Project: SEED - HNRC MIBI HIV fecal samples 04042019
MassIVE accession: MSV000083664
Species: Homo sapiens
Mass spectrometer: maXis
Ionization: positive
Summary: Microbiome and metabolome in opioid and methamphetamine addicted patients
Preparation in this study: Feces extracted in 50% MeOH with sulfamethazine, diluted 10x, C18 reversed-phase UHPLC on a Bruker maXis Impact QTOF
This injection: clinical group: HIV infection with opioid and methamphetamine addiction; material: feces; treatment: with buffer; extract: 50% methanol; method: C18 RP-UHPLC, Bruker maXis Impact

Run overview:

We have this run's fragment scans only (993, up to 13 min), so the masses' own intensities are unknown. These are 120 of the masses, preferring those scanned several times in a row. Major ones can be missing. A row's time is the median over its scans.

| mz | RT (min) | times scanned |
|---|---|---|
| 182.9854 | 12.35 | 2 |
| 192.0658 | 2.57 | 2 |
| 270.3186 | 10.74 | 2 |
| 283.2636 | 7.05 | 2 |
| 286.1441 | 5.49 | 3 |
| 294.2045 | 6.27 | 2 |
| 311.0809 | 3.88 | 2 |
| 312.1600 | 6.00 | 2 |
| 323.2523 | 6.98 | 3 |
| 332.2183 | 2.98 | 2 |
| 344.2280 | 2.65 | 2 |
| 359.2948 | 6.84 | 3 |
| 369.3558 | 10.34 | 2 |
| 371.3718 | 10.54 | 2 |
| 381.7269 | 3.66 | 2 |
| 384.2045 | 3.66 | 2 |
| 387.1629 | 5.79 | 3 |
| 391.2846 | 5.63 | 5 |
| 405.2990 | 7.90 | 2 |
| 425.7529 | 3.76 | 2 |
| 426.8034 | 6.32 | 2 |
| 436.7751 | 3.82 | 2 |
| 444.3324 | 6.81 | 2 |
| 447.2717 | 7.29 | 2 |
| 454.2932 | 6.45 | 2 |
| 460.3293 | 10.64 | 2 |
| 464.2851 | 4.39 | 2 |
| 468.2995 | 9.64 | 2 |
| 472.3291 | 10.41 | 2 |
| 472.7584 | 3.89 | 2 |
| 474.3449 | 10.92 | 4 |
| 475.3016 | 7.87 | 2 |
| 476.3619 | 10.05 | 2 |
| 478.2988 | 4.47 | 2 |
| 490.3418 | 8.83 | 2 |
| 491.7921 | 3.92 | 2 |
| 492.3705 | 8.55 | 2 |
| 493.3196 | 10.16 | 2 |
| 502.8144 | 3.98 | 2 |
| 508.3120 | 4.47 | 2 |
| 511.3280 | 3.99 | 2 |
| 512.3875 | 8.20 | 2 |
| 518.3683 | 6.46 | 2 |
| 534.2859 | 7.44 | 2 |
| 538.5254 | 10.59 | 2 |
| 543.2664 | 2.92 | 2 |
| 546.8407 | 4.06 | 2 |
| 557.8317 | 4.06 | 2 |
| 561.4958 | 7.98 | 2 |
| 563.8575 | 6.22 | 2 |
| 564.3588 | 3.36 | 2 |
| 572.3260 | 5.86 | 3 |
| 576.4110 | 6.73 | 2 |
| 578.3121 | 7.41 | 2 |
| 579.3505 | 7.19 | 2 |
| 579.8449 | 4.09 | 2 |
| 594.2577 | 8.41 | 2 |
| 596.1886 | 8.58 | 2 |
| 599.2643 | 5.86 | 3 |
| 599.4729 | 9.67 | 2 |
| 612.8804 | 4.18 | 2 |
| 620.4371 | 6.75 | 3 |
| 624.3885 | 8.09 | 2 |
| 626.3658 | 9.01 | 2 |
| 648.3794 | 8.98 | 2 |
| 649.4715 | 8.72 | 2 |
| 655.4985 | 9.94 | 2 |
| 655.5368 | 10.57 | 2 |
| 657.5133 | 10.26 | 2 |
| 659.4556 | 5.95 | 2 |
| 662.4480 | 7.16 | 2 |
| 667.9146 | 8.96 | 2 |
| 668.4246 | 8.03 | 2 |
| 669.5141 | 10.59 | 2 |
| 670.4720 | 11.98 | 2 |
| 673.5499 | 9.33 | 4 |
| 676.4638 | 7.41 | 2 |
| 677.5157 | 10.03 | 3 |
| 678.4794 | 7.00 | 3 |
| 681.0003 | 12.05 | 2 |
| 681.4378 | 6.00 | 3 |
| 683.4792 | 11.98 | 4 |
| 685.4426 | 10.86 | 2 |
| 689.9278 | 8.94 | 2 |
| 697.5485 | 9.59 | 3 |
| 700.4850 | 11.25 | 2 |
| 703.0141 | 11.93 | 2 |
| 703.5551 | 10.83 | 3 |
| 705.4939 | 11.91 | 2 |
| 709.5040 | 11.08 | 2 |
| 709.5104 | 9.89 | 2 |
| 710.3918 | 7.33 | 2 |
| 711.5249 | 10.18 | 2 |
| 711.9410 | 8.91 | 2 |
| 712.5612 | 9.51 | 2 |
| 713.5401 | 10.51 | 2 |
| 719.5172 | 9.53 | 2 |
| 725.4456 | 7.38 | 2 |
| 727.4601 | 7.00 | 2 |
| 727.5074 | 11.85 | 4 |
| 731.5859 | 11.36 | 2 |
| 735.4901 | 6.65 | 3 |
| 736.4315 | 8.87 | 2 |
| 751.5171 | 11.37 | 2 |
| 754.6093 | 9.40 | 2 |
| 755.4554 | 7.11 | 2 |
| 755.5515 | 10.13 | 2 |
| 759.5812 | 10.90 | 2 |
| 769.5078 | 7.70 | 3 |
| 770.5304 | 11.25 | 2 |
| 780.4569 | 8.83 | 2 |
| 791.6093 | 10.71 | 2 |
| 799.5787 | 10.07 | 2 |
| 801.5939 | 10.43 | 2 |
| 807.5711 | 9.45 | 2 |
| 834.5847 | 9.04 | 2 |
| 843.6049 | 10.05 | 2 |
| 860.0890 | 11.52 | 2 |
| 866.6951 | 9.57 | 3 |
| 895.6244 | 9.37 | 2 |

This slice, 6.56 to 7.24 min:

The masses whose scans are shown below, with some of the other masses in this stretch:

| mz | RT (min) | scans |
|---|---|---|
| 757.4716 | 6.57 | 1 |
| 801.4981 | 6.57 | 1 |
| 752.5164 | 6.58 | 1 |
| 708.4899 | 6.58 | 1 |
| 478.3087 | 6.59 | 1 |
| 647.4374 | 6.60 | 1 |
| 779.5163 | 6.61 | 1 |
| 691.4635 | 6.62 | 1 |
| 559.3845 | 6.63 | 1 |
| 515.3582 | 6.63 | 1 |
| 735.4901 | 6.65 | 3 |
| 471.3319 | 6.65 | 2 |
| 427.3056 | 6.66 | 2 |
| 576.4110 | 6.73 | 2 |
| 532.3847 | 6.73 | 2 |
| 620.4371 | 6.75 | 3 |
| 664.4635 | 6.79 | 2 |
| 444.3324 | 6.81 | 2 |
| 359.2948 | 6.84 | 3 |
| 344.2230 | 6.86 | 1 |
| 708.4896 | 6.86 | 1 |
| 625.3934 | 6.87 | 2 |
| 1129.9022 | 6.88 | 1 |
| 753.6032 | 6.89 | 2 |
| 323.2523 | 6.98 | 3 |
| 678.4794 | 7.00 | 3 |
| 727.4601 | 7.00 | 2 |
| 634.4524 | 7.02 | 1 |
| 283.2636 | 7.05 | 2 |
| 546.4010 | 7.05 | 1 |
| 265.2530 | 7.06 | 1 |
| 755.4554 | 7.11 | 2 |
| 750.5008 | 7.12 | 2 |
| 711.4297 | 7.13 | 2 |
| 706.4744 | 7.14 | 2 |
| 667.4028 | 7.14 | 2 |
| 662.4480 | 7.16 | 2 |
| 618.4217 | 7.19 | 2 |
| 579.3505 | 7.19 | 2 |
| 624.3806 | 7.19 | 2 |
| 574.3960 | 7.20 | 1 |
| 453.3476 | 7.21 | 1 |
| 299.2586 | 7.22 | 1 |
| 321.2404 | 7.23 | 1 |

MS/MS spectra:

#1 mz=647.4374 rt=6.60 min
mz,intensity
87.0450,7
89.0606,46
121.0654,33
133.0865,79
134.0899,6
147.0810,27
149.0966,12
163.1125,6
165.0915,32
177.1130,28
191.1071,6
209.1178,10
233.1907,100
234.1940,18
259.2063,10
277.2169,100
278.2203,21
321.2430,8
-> Ion formula C34H63O11+; adduct and structure open. Confidence 0.96.
Assigned peaks:
- 87.0450: C4H7O2+
- 89.0606: C4H9O2+
- 121.0654: C8H9O+
- 133.0865: C6H13O3+
- 147.0810: C10H11O+
- 149.0966: C10H13O+
- 163.1125: C11H15O+
- 165.0915: C10H13O2+
- 177.1130: C8H17O4+
- 191.1071: C12H15O2+
- 209.1178: C12H17O3+
- 233.1907: C16H25O+
- 259.2063: C18H27O+
- 277.2169: C18H29O2+
- 321.2430: C20H33O3+

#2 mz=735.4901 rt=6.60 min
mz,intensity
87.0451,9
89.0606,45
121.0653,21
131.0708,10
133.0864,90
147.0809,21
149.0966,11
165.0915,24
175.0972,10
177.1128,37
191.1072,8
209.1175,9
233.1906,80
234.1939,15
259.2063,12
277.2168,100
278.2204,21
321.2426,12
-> Tentatively CCCCCCCCc1ccc(OCCOCCOCCOCCOCCOCCOCCOCCOCCOCCOCCOCCO)cc1 or a related isomer (C38H70O13, [M+H]+). Confidence 0.51.
Assigned peaks:
- 87.0451: C4H7O2+
- 89.0606: C4H9O2+
- 121.0653: C8H9O+
- 131.0708: C6H11O3+
- 133.0864: C6H13O3+
- 147.0809: C10H11O+
- 149.0966: C10H13O+
- 165.0915: C10H13O2+
- 175.0972: C8H15O4+
- 177.1128: C8H17O4+
- 191.1072: C12H15O2+
- 209.1175: C12H17O3+
- 233.1906: C16H25O+
- 259.2063: C18H27O+
- 277.2168: C18H29O2+
- 321.2426: C20H33O3+

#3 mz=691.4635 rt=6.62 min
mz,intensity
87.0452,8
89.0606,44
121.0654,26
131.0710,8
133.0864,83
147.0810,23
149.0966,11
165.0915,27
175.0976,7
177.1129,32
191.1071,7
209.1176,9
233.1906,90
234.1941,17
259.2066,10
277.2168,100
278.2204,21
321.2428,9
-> Ion formula C36H67O12+; adduct and structure open. Confidence 0.92.
Assigned peaks:
- 87.0452: C4H7O2+
- 89.0606: C4H9O2+
- 121.0654: C8H9O+
- 131.0710: C6H11O3+
- 133.0864: C6H13O3+
- 147.0810: C10H11O+
- 149.0966: C10H13O+
- 165.0915: C10H13O2+
- 175.0976: C8H15O4+
- 177.1129: C8H17O4+
- 191.1071: C12H15O2+
- 209.1176: C12H17O3+
- 233.1906: C16H25O+
- 259.2066: C18H27O+
- 277.2168: C18H29O2+
- 321.2428: C20H33O3+

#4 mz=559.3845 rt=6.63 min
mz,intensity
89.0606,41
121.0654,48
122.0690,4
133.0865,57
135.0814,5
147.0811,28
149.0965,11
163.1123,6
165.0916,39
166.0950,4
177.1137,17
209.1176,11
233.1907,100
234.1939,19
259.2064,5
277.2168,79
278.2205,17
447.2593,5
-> C30H55O9+; most likely C30H54O9 as [M+H]+. No structure assigned. Confidence 0.93.
Structure candidates for C30H54O9 [M+H]+, most likely first:
- 0.38 Anapoe-X-114, CC(C)(C)CC(C)(C)c1ccc(OCCOCCOCCOCCOCCOCCOCCOCCO)cc1
- 0.15 CCCCCCCCc1ccc(OCCOCCOCCOCCOCCOCCOCCOCCO)cc1
- 0.47 none of these
Assigned peaks:
- 89.0606: C4H9O2+
- 121.0654: C8H9O+
- 133.0865: C6H13O3+
- 135.0814: C9H11O+
- 147.0811: C10H11O+
- 149.0965: C10H13O+
- 163.1123: C11H15O+
- 165.0916: C10H13O2+
- 209.1176: C12H17O3+
- 233.1907: C16H25O+
- 259.2064: C18H27O+
- 277.2168: C18H29O2+
- 447.2593: C22H39O9+

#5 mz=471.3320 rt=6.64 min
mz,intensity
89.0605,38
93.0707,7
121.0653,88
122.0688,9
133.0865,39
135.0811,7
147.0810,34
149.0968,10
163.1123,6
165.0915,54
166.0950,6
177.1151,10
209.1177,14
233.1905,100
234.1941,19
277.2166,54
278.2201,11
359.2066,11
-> Tentatively CC(C)(C)CC(C)(C)c1ccc(OCCOCCOCCOCCOCCOCCO)cc1 (C26H46O7, [M+H]+). Confidence 0.64. Likely class: Benzene and substituted derivatives.
Structure candidates for C26H46O7 [M+H]+, most likely first:
- 0.64 CC(C)(C)CC(C)(C)c1ccc(OCCOCCOCCOCCOCCOCCO)cc1
- 0.36 none of these
Assigned peaks:
- 93.0707: C7H9+
- 121.0653: C8H9O+
- 135.0811: C9H11O+
- 147.0810: C10H11O+
- 149.0968: C10H13O+
- 163.1123: C11H15O+
- 165.0915: C10H13O2+
- 209.1177: C12H17O3+
- 233.1905: C16H25O+
- 277.2166: C18H29O2+
- 359.2066: C18H31O7+

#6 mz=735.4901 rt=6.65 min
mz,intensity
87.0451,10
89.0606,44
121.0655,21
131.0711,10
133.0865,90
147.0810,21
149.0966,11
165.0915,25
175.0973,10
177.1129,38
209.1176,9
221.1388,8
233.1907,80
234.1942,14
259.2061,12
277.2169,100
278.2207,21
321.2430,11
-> Tentatively CCCCCCCCc1ccc(OCCOCCOCCOCCOCCOCCOCCOCCOCCOCCOCCOCCO)cc1 or a related isomer (C38H70O13, [M+H]+). Confidence 0.51.
Assigned peaks:
- 87.0451: C4H7O2+
- 89.0606: C4H9O2+
- 121.0655: C8H9O+
- 131.0711: C6H11O3+
- 133.0865: C6H13O3+
- 147.0810: C10H11O+
- 149.0966: C10H13O+
- 165.0915: C10H13O2+
- 175.0973: C8H15O4+
- 177.1129: C8H17O4+
- 209.1176: C12H17O3+
- 221.1388: C10H21O5+
- 233.1907: C16H25O+
- 259.2061: C18H27O+
- 277.2169: C18H29O2+
- 321.2430: C20H33O3+

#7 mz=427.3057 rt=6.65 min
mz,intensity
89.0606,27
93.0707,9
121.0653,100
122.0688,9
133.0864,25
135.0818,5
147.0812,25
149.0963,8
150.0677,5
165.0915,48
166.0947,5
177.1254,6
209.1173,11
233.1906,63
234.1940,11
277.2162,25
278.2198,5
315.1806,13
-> Tentatively CC(C)(C)CC(C)(C)c1ccc(OCCOCCOCCOCCOCCO)cc1 (C24H42O6, [M+H]+). Confidence 0.65. Likely class: Benzene and substituted derivatives.
Structure candidates for C24H42O6 [M+H]+, most likely first:
- 0.65 CC(C)(C)CC(C)(C)c1ccc(OCCOCCOCCOCCOCCO)cc1
- 0.04 CCCCCC(C)(C)c1ccc(OCCOCCOCCOCCOCCO)cc1
- 0.31 none of these
Assigned peaks:
- 93.0707: C7H9+
- 121.0653: C8H9O+
- 135.0818: C9H11O+
- 147.0812: C10H11O+
- 149.0963: C10H13O+
- 165.0915: C10H13O2+
- 209.1173: C12H17O3+
- 233.1906: C16H25O+
- 277.2162: C18H29O2+
- 315.1806: C16H27O6+

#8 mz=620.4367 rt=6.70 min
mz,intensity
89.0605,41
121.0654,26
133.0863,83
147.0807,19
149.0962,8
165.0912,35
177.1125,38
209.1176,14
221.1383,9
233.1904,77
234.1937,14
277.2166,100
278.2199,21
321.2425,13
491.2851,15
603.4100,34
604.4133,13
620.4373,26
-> C32H62NO10+; most likely C32H58O10 as [M+NH4]+. No structure assigned. Confidence 0.97.
Structure candidates for C32H58O10 [M+NH4]+, most likely first:
- 0.44 Igepal CA, CC(C)(C)CC(C)(C)c1ccc(OCCOCCOCCOCCOCCOCCOCCOCCOCCO)cc1
- 0.14 CCCCCCCCc1ccc(OCCOCCOCCOCCOCCOCCOCCOCCOCCO)cc1
- 0.42 none of these
Assigned peaks:
- 89.0605: C4H9O2+
- 121.0654: C8H9O+
- 133.0863: C6H13O3+
- 147.0807: C10H11O+
- 149.0962: C10H13O+
- 165.0912: C10H13O2+
- 177.1125: C8H17O4+
- 209.1176: C12H17O3+
- 221.1383: C10H21O5+
- 233.1904: C16H25O+
- 277.2166: C18H29O2+
- 321.2425: C20H33O3+
- 491.2851: C24H43O10+
- 603.4100: C32H59O10+ (NH3 lost)
- 620.4373: C32H62NO10+ precursor

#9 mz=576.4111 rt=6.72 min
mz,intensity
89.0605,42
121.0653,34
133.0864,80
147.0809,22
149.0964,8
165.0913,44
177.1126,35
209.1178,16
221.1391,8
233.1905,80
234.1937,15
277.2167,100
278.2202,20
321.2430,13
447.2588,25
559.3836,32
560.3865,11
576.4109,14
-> Tentatively Anapoe-X-114, CC(C)(C)CC(C)(C)c1ccc(OCCOCCOCCOCCOCCOCCOCCOCCO)cc1 (C30H54O9, [M+NH4]+). Confidence 0.59. Likely class: Benzene and substituted derivatives.
Structure candidates for C30H54O9 [M+NH4]+, most likely first:
- 0.59 Anapoe-X-114, CC(C)(C)CC(C)(C)c1ccc(OCCOCCOCCOCCOCCOCCOCCOCCO)cc1
- 0.41 none of these
Assigned peaks:
- 89.0605: C4H9O2+
- 121.0653: C8H9O+
- 133.0864: C6H13O3+
- 147.0809: C10H11O+
- 149.0964: C10H13O+
- 165.0913: C10H13O2+
- 177.1126: C8H17O4+
- 209.1178: C12H17O3+
- 221.1391: C10H21O5+
- 233.1905: C16H25O+
- 277.2167: C18H29O2+
- 447.2588: C22H39O9+
- 559.3836: C30H55O9+ (NH3 lost)
- 576.4109: C30H58NO9+ precursor

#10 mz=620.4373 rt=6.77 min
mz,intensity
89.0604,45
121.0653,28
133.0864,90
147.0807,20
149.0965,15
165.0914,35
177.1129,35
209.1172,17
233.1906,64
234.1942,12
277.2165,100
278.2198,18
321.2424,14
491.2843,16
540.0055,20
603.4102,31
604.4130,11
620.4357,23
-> Tentatively Igepal CA, CC(C)(C)CC(C)(C)c1ccc(OCCOCCOCCOCCOCCOCCOCCOCCOCCO)cc1 (C32H58O10, [M+NH4]+). Confidence 0.56. Likely class: Benzene and substituted derivatives.
Structure candidates for C32H58O10 [M+NH4]+, most likely first:
- 0.56 Igepal CA, CC(C)(C)CC(C)(C)c1ccc(OCCOCCOCCOCCOCCOCCOCCOCCOCCO)cc1
- 0.13 CCCCCCCCc1ccc(OCCOCCOCCOCCOCCOCCOCCOCCOCCO)cc1
- 0.31 none of these
Assigned peaks:
- 89.0604: C4H9O2+
- 121.0653: C8H9O+
- 133.0864: C6H13O3+
- 147.0807: C10H11O+
- 149.0965: C10H13O+
- 165.0914: C10H13O2+
- 177.1129: C8H17O4+
- 209.1172: C12H17O3+
- 233.1906: C16H25O+
- 277.2165: C18H29O2+
- 321.2424: C20H33O3+
- 603.4102: C32H59O10+ (NH3 lost)
- 620.4357: C32H62NO10+ precursor

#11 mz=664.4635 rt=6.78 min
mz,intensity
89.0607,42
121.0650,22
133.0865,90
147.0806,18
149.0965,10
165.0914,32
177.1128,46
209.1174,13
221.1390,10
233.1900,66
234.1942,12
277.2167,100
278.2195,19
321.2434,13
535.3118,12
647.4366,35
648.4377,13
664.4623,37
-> C34H66NO11+; most likely C34H62O11 as [M+NH4]+. No structure assigned. Confidence 0.95.
Structure candidates for C34H62O11 [M+NH4]+, most likely first:
- 0.47 Oxtoxynol-10, CC(C)(C)CC(C)(C)c1ccc(OCCOCCOCCOCCOCCOCCOCCOCCOCCOCCO)cc1
- 0.09 CCCCCCCCc1ccc(OCCOCCOCCOCCOCCOCCOCCOCCOCCOCCO)cc1
- 0.03 CCCCCC(C)(C)c1ccc(OCCOCCOCCOCCOCCOCCOCCOCCOCCOCCO)cc1
- 0.41 none of these
Assigned peaks:
- 89.0607: C4H9O2+
- 121.0650: C8H9O+
- 133.0865: C6H13O3+
- 147.0806: C10H11O+
- 149.0965: C10H13O+
- 165.0914: C10H13O2+
- 177.1128: C8H17O4+
- 209.1174: C12H17O3+
- 221.1390: C10H21O5+
- 233.1900: C16H25O+
- 277.2167: C18H29O2+
- 321.2434: C20H33O3+
- 535.3118: C26H47O11+
- 647.4366: C34H63O11+ (NH3 lost)
- 664.4623: C34H66NO11+ precursor

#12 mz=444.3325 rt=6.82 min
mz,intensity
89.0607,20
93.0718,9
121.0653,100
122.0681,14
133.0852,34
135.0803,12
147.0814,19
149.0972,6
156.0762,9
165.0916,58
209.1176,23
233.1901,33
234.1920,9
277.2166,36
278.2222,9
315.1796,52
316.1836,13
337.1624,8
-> Tentatively CC(C)(C)CC(C)(C)c1ccc(OCCOCCOCCOCCOCCO)cc1 (C24H42O6, [M+NH4]+). Confidence 0.67. Likely class: Benzene and substituted derivatives.
Structure candidates for C24H42O6 [M+NH4]+, most likely first:
- 0.67 CC(C)(C)CC(C)(C)c1ccc(OCCOCCOCCOCCOCCO)cc1
- 0.04 CCCCCC(C)(C)c1ccc(OCCOCCOCCOCCOCCO)cc1
- 0.29 none of these
Assigned peaks:
- 121.0653: C8H9O+
- 135.0803: C9H11O+
- 147.0814: C10H11O+
- 149.0972: C10H13O+
- 165.0916: C10H13O2+
- 209.1176: C12H17O3+
- 233.1901: C16H25O+

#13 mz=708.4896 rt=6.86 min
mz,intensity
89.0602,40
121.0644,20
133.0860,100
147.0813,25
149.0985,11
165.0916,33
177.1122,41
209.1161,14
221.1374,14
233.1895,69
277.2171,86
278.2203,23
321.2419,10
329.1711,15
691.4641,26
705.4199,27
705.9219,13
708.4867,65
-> Precursor loses NH3 to 691.4641. Low-mass fragments fit 133.0860 C6H13O3+, 89.0602 C4H9O2+.

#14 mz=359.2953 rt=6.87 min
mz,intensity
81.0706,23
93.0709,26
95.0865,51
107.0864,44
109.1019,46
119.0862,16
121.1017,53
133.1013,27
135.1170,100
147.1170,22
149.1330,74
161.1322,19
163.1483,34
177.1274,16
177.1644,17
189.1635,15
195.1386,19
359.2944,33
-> Ion formula C24H39O2+; adduct and structure open. Confidence 1.00. Likely class: Steroids and steroid derivatives.
Assigned peaks:
- 81.0706: C6H9+
- 93.0709: C7H9+
- 95.0865: C7H11+
- 107.0864: C8H11+
- 109.1019: C8H13+
- 119.0862: C9H11+
- 121.1017: C9H13+
- 133.1013: C10H13+
- 135.1170: C10H15+
- 147.1170: C11H15+
- 149.1330: C11H17+
- 161.1322: C12H17+
- 163.1483: C12H19+
- 177.1274: C12H17O+
- 177.1644: C13H21+
- 189.1635: C14H21+
- 195.1386: C12H19O2+
- 359.2944: C24H39O2+ precursor

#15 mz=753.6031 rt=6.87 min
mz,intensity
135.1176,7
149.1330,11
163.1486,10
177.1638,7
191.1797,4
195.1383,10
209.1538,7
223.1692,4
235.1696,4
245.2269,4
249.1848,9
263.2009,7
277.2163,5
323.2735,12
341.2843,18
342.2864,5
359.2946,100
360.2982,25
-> Ion formula C48H81O6+; adduct and structure open. Confidence 1.00. Likely class: Steroids and steroid derivatives.
Assigned peaks:
- 135.1176: C10H15+
- 149.1330: C11H17+
- 163.1486: C12H19+
- 177.1638: C13H21+
- 195.1383: C12H19O2+
- 209.1538: C13H21O2+
- 249.1848: C16H25O2+
- 263.2009: C17H27O2+
- 277.2163: C18H29O2+
- 323.2735: C24H35+
- 341.2843: C24H37O+
- 359.2946: C24H39O2+

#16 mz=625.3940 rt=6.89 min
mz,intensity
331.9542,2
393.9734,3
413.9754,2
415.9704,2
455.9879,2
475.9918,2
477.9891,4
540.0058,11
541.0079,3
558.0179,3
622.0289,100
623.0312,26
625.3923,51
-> Ion formula probably C32H58NaO10+. This ion alone may not settle the call. Much of the strong signal is not assigned to this ion.

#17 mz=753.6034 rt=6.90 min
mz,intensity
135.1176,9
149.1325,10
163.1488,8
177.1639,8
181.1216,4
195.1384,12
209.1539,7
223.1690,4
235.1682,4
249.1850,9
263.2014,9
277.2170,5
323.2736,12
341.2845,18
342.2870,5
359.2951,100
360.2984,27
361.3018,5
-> Ion formula C48H81O6+; adduct and structure open. Confidence 1.00. Likely class: Steroids and steroid derivatives.
Assigned peaks:
- 135.1176: C10H15+
- 149.1325: C11H17+
- 163.1488: C12H19+
- 177.1639: C13H21+
- 195.1384: C12H19O2+
- 209.1539: C13H21O2+
- 249.1850: C16H25O2+
- 263.2014: C17H27O2+
- 277.2170: C18H29O2+
- 323.2736: C24H35+
- 341.2845: C24H37O+
- 359.2951: C24H39O2+

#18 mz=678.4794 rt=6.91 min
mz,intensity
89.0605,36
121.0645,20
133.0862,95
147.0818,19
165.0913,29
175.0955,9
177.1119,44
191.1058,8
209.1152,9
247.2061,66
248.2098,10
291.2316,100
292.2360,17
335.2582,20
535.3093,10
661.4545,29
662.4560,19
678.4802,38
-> Tentatively CCCCCCCCCc1ccc(OCCOCCOCCOCCOCCOCCOCCOCCOCCOCCO)cc1 or a related isomer (C35H64O11, [M+NH4]+). Confidence 0.51.
Structure candidates for C35H64O11 [M+NH4]+, most likely first:
- 0.27 CCCCCCCCCc1ccc(OCCOCCOCCOCCOCCOCCOCCOCCOCCOCCO)cc1
- 0.16 CCCCCCC(C)(C)c1ccc(OCCOCCOCCOCCOCCOCCOCCOCCOCCOCCO)cc1
- 0.04 CC(C)CC(C)CC(C)c1ccc(OCCOCCOCCOCCOCCOCCOCCOCCOCCOCCO)cc1
- 0.53 none of these
Assigned peaks:
- 89.0605: C4H9O2+
- 121.0645: C8H9O+
- 133.0862: C6H13O3+
- 147.0818: C10H11O+
- 165.0913: C10H13O2+
- 177.1119: C8H17O4+
- 247.2061: C17H27O+
- 291.2316: C19H31O2+
- 335.2582: C21H35O3+
- 661.4545: C35H65O11+ (NH3 lost)
- 678.4802: C35H68NO11+ precursor

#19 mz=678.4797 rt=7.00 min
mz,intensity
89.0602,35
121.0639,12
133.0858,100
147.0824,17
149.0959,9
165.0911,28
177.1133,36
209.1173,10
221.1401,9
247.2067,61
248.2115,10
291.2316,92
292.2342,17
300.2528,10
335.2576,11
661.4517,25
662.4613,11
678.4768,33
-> Ion formula probably C35H68NO11+. Confidence 0.78.
Assigned peaks:
- 89.0602: C4H9O2+
- 133.0858: C6H13O3+
- 149.0959: C10H13O+
- 165.0911: C10H13O2+
- 177.1133: C8H17O4+
- 209.1173: C12H17O3+
- 247.2067: C17H27O+
- 291.2316: C19H31O2+
- 661.4517: C35H65O11+ (NH3 lost)
- 678.4768: C35H68NO11+ precursor

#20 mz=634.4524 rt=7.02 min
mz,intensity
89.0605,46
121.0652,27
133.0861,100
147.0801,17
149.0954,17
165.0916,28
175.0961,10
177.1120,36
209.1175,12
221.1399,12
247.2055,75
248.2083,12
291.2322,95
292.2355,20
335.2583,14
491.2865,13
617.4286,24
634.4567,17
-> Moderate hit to Nonoxynol-9, CCCCCCCCCc1ccc(OCCOCCOCCOCCOCCOCCOCCOCCOCCO)cc1; C33H60O10 as [M+NH4]+. The formula is firmer than the structure. (Benzenoids / Phenol ethers).
Assigned peaks:
- 89.0605: C4H9O2+
- 121.0652: C8H9O+
- 133.0861: C6H13O3+
- 147.0801: C10H11O+
- 165.0916: C10H13O2+
- 175.0961: C8H15O4+
- 177.1120: C8H17O4+
- 209.1175: C12H17O3+
- 221.1399: C10H21O5+
- 247.2055: C17H27O+
- 291.2322: C19H31O2+
- 335.2583: C21H35O3+
- 491.2865: C24H43O10+
- 617.4286: C33H61O10+ (NH3 lost)
- 634.4567: C33H64NO10+ precursor

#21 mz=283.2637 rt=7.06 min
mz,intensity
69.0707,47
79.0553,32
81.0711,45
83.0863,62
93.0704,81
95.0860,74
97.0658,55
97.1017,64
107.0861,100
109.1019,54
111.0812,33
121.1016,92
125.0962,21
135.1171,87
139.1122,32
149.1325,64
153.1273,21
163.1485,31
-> C18H35O2+; most likely C18H34O2 as [M+H]+. No structure assigned. Confidence 0.86.
Assigned peaks:
- 69.0707: C5H9+
- 79.0553: C6H7+
- 83.0863: C6H11+
- 93.0704: C7H9+
- 95.0860: C7H11+
- 97.0658: C6H9O+
- 97.1017: C7H13+
- 107.0861: C8H11+
- 109.1019: C8H13+
- 111.0812: C7H11O+
- 121.1016: C9H13+
- 125.0962: C8H13O+
- 135.1171: C10H15+
- 139.1122: C9H15O+
- 149.1325: C11H17+
- 153.1273: C10H17O+

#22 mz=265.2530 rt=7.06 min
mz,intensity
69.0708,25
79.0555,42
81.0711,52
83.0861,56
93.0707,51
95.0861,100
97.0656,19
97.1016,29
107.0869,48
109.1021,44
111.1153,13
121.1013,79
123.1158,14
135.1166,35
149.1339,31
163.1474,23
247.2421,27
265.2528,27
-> Appears at about the same time as scan 21, and together they fit one molecule, C18H34O2, as [M+H]+ there and [M+H-H2O]+ here. That would make the ion C18H33O+.
Assigned peaks:
- 69.0708: C5H9+
- 79.0555: C6H7+
- 81.0711: C6H9+
- 83.0861: C6H11+
- 93.0707: C7H9+
- 95.0861: C7H11+
- 97.0656: C6H9O+
- 97.1016: C7H13+
- 109.1021: C8H13+
- 121.1013: C9H13+
- 135.1166: C10H15+
- 247.2421: C18H31+ (H2O lost)
- 265.2528: C18H33O+ precursor

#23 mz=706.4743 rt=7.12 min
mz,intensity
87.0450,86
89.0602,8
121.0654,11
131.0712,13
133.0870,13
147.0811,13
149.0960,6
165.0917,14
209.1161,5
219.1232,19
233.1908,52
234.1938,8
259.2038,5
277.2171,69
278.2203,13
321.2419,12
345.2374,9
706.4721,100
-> C36H68NO12+; most likely C36H64O12 as [M+NH4]+. No structure assigned. Confidence 0.98.
Structure candidates for C36H64O12 [M+NH4]+, most likely first:
- 0.20 CCCCCCCCc1ccc(OCCOCCOCCOCCOCCOCCOCCOCCOCCOCCOC(C)=O)cc1
- 0.13 CC(=O)OCCOCCOCCOCCOCCOCCOCCOCCOCCOCCOc1ccc(C(C)(C)CC(C)(C)C)cc1 (in silico)
- 0.67 none of these
Assigned peaks:
- 87.0450: C4H7O2+
- 89.0602: C4H9O2+
- 121.0654: C8H9O+
- 131.0712: C6H11O3+
- 133.0870: C6H13O3+
- 147.0811: C10H11O+
- 149.0960: C10H13O+
- 165.0917: C10H13O2+
- 219.1232: C10H19O5+
- 233.1908: C16H25O+
- 277.2171: C18H29O2+
- 706.4721: C36H68NO12+ precursor

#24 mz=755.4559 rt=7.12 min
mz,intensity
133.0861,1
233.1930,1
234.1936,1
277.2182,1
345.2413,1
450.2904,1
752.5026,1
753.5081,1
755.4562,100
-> Ion formula C38H68NaO13+; adduct and structure open. This ion alone may not settle the call.

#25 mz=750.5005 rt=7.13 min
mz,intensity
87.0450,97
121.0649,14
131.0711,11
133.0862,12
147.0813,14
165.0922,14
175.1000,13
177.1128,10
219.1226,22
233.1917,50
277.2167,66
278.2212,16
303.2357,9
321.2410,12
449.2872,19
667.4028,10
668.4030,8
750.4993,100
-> Tentatively CCCCCCCCc1ccc(OCCOCCOCCOCCOCCOCCOCCOCCOCCOCCOCCOC(C)=O)cc1 or a related isomer (C38H68O13, [M+NH4]+). Confidence 0.51.
Assigned peaks:
- 87.0450: C4H7O2+
- 121.0649: C8H9O+
- 131.0711: C6H11O3+
- 133.0862: C6H13O3+
- 147.0813: C10H11O+
- 165.0922: C10H13O2+
- 175.1000: C11H13NO+•
- 177.1128: C8H17O4+
- 219.1226: C10H19O5+
- 277.2167: C18H29O2+
- 750.4993: C38H72NO13+ precursor

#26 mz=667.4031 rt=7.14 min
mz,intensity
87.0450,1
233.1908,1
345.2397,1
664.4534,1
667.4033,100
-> Tentatively CCCCCCCCc1ccc(OCCOCCOCCOCCOCCOCCOCCOCCOCCOC(C)=O)cc1 or a related isomer (C34H60O11, [M+Na]+). This ion alone may not settle the call. Confidence 0.51.
Assigned peaks:
- 87.0450: C4H7O2+
- 233.1908: C16H25O+
- 345.2397: C20H34NaO3+
- 667.4033: C34H60NaO11+ precursor

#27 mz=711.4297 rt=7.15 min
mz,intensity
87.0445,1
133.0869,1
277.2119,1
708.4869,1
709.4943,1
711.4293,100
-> Elutes with scan 23, and together they fit one molecule, C36H64O12, as [M+NH4]+ there and [M+Na]+ here. So this ion is probably C36H64NaO12+.

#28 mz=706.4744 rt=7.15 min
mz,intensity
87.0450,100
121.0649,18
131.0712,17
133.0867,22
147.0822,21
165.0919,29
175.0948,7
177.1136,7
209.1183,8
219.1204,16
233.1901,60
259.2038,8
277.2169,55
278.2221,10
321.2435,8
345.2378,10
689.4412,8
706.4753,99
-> C36H68NO12+; most likely C36H64O12 as [M+NH4]+. No structure assigned. Confidence 0.98.
Structure candidates for C36H64O12 [M+NH4]+, most likely first:
- 0.20 CCCCCCCCc1ccc(OCCOCCOCCOCCOCCOCCOCCOCCOCCOCCOC(C)=O)cc1
- 0.13 CC(=O)OCCOCCOCCOCCOCCOCCOCCOCCOCCOCCOc1ccc(C(C)(C)CC(C)(C)C)cc1 (in silico)
- 0.67 none of these
Assigned peaks:
- 87.0450: C4H7O2+
- 121.0649: C8H9O+
- 131.0712: C6H11O3+
- 133.0867: C6H13O3+
- 165.0919: C10H13O2+
- 177.1136: C8H17O4+
- 209.1183: C12H17O3+
- 233.1901: C16H25O+
- 277.2169: C18H29O2+
- 321.2435: C20H33O3+
- 706.4753: C36H68NO12+ precursor

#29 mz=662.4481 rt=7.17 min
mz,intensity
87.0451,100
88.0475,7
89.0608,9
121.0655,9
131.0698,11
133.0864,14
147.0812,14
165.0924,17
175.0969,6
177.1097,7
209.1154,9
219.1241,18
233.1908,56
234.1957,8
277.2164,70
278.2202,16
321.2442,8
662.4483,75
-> Appears at about the same time as scan 26, and together they fit one molecule, C34H60O11, as [M+Na]+ there and [M+NH4]+ here. Tentatively CCCCCCCCc1ccc(OCCOCCOCCOCCOCCOCCOCCOCCOCCOC(C)=O)cc1 or a related isomer (C34H60O11, [M+NH4]+). Confidence 0.52.
Structure candidates for C34H60O11 [M+NH4]+, most likely first:
- 0.22 CCCCCCCCc1ccc(OCCOCCOCCOCCOCCOCCOCCOCCOCCOC(C)=O)cc1
- 0.06 CC(=O)OCCOCCOCCOCCOCCOCCOCCOCCOCCOc1ccc(C(C)(C)CC(C)(C)C)cc1 (in silico)
- 0.72 none of these
Assigned peaks:
- 87.0451: C4H7O2+
- 89.0608: C4H9O2+
- 121.0655: C8H9O+
- 131.0698: C6H11O3+
- 133.0864: C6H13O3+
- 147.0812: C10H11O+
- 165.0924: C10H13O2+
- 175.0969: C8H15O4+
- 219.1241: C10H19O5+
- 233.1908: C16H25O+
- 277.2164: C18H29O2+
- 321.2442: C20H33O3+
- 662.4483: C34H64NO11+ precursor

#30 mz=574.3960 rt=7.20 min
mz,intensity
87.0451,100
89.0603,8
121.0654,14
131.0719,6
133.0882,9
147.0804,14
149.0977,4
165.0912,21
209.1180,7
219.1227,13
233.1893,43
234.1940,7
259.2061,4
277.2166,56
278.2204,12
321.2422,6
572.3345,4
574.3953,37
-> C30H56NO9+; most likely C30H52O9 as [M+NH4]+. No structure assigned. Confidence 0.98.
Structure candidates for C30H52O9 [M+NH4]+, most likely first:
- 0.18 CC(=O)OCCOCCOCCOCCOCCOCCOCCOc1ccc(C(C)(C)CC(C)(C)C)cc1 (in silico)
- 0.17 CCCCCCCCc1ccc(OCCOCCOCCOCCOCCOCCOCCOC(C)=O)cc1
- 0.04 CCCCCCCCc1ccc(OCCOCCOCCOCCOCCOCCOCCOCC=O)cc1
- 0.61 none of these
Assigned peaks:
- 87.0451: C4H7O2+
- 89.0603: C4H9O2+
- 121.0654: C8H9O+
- 147.0804: C10H11O+
- 165.0912: C10H13O2+
- 209.1180: C12H17O3+
- 219.1227: C10H19O5+
- 259.2061: C18H27O+
- 277.2166: C18H29O2+
- 321.2422: C20H33O3+
- 574.3953: C30H56NO9+ precursor

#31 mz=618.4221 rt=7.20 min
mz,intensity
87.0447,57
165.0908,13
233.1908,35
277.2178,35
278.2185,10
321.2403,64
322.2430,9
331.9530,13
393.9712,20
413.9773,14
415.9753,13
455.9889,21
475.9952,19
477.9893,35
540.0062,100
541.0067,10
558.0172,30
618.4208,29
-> Ion formula C32H60NO10+; adduct and structure open. Much of the strong signal is not assigned to this ion.

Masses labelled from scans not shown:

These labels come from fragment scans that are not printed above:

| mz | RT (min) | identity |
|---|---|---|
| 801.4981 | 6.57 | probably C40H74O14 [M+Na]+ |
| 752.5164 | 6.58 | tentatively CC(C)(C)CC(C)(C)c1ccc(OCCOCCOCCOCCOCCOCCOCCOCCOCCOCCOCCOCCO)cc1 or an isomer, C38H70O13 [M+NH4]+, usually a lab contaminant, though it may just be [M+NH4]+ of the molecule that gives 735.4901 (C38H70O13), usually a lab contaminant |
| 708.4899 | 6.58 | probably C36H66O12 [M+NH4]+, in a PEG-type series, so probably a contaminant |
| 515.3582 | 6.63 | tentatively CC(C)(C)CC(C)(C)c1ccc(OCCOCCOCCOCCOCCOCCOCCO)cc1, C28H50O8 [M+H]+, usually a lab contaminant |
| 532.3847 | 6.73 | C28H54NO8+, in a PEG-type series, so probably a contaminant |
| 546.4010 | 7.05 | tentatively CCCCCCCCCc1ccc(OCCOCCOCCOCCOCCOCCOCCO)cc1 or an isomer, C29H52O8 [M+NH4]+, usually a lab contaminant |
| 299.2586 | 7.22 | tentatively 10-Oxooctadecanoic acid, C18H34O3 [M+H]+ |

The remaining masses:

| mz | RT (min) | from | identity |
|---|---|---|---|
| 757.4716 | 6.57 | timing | probably [M+Na]+ of the molecule that gives 735.4901 (C38H70O13), usually a lab contaminant |
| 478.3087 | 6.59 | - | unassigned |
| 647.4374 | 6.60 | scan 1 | C34H63O11+ |
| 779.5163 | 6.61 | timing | probably [M+H]+ of the molecule that gives 801.4981 (C40H74O14) |
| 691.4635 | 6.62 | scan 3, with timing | probably [M+H]+ of the molecule that gives 708.4899 (C36H66O12), in a PEG-type series, so probably a contaminant |
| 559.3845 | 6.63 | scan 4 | probably C30H54O9 [M+H]+ |
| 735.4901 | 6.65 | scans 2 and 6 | tentatively CCCCCCCCc1ccc(OCCOCCOCCOCCOCCOCCOCCOCCOCCOCCOCCOCCO)cc1 or an isomer, C38H70O13 [M+H]+, usually a lab contaminant |
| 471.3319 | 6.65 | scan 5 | tentatively CC(C)(C)CC(C)(C)c1ccc(OCCOCCOCCOCCOCCOCCO)cc1, C26H46O7 [M+H]+, usually a lab contaminant |
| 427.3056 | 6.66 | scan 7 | tentatively CC(C)(C)CC(C)(C)c1ccc(OCCOCCOCCOCCOCCO)cc1, C24H42O6 [M+H]+, usually a lab contaminant |
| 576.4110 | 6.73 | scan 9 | tentatively Anapoe-X-114, C30H54O9 [M+NH4]+, usually a lab contaminant |
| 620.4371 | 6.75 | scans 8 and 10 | tentatively Igepal CA, C32H58O10 [M+NH4]+, usually a lab contaminant |
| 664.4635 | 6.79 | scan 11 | probably C34H62O11 [M+NH4]+, in a PEG-type series, so probably a contaminant |
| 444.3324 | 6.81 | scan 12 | tentatively CC(C)(C)CC(C)(C)c1ccc(OCCOCCOCCOCCOCCO)cc1, C24H42O6 [M+NH4]+, usually a lab contaminant |
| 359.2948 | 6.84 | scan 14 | C24H39O2+ |
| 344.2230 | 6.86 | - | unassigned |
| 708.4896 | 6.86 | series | probably a PEG-type polymer or detergent, in a series with steps of C2H4O |
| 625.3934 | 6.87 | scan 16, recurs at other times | tentatively C32H58NaO10+ (the spectrum may be mixed) (perhaps background, or a peak's tail) |
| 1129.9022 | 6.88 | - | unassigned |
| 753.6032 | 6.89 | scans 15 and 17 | C48H81O6+ |
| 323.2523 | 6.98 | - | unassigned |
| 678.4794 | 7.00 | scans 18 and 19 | tentatively CCCCCCCCCc1ccc(OCCOCCOCCOCCOCCOCCOCCOCCOCCOCCO)cc1 or an isomer, C35H64O11 [M+NH4]+, usually a lab contaminant |
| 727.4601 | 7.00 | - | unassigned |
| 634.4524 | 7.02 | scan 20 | tentatively Nonoxynol-9 or an isomer, C33H60O10 [M+NH4]+, usually a lab contaminant |
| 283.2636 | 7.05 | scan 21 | probably C18H34O2 [M+H]+ |
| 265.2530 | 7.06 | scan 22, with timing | probably [M+H-H2O]+ of the molecule that gives 283.2636 (C18H34O2) |
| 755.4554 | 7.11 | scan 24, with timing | probably [M+Na]+ of the molecule that gives 750.5008 (C38H68O13), usually a lab contaminant |
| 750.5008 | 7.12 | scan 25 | tentatively CCCCCCCCc1ccc(OCCOCCOCCOCCOCCOCCOCCOCCOCCOCCOCCOC(C)=O)cc1 or an isomer, C38H68O13 [M+NH4]+, usually a lab contaminant |
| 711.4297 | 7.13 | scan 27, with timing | probably [M+Na]+ of the molecule that gives 706.4744 (C36H64O12), in a PEG-type series, so probably a contaminant |
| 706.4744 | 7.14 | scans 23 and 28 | probably C36H64O12 [M+NH4]+, in a PEG-type series, so probably a contaminant |
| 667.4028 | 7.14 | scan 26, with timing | probably [M+Na]+ of the molecule that gives 662.4480 (C34H60O11), usually a lab contaminant |
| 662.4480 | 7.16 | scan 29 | tentatively CCCCCCCCc1ccc(OCCOCCOCCOCCOCCOCCOCCOCCOCCOC(C)=O)cc1 or an isomer, C34H60O11 [M+NH4]+, usually a lab contaminant |
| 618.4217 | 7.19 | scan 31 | probably C32H60NO10+ (the spectrum may be mixed), in a PEG-type series, so probably a contaminant |
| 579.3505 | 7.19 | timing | probably [M+Na]+ of the molecule that gives 574.3960 (C30H52O9), in a PEG-type series, so probably a contaminant |
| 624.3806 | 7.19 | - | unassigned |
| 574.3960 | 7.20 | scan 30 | probably C30H52O9 [M+NH4]+, in a PEG-type series, so probably a contaminant |
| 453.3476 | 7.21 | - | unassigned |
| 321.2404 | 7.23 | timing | probably [M+Na]+ of the molecule that gives 299.2586 (tentatively 10-Oxooctadecanoic acid) |

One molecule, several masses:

- At 6.57 min, 2 masses probably come from one molecule, C40H74O14: 801.4981 [M+Na]+ and 779.5163 [M+H]+.
- At 6.58 min, 2 masses probably come from one molecule, C36H66O12, in a PEG-type series, so probably a contaminant: 708.4899 [M+NH4]+ and 691.4635 [M+H]+.
- At 6.65 min, 2 masses probably come from one molecule, tentatively CCCCCCCCc1ccc(OCCOCCOCCOCCOCCOCCOCCOCCOCCOCCOCCOCCO)cc1 or an isomer (C38H70O13), usually a lab contaminant: 735.4901 [M+H]+ and 757.4716 [M+Na]+.
- At 7.05 min, 2 masses probably come from one molecule, C18H34O2: 283.2636 [M+H]+ and 265.2530 [M+H-H2O]+.
- At 7.12 min, 2 masses probably come from one molecule, tentatively CCCCCCCCc1ccc(OCCOCCOCCOCCOCCOCCOCCOCCOCCOCCOCCOC(C)=O)cc1 or an isomer (C38H68O13), usually a lab contaminant: 750.5008 [M+NH4]+ and 755.4554 [M+Na]+.
- At 7.14 min, 2 masses probably come from one molecule, C36H64O12, in a PEG-type series, so probably a contaminant: 706.4744 [M+NH4]+ and 711.4297 [M+Na]+.
- At 7.16 min, 2 masses probably come from one molecule, tentatively CCCCCCCCc1ccc(OCCOCCOCCOCCOCCOCCOCCOCCOCCOC(C)=O)cc1 or an isomer (C34H60O11), usually a lab contaminant: 662.4480 [M+NH4]+ and 667.4028 [M+Na]+.
- At 7.20 min, 2 masses probably come from one molecule, C30H52O9, in a PEG-type series, so probably a contaminant: 574.3960 [M+NH4]+ and 579.3505 [M+Na]+.
- At 7.22 min, 2 masses probably come from one molecule, tentatively 10-Oxooctadecanoic acid (C18H34O3): 299.2586 [M+H]+ and 321.2404 [M+Na]+.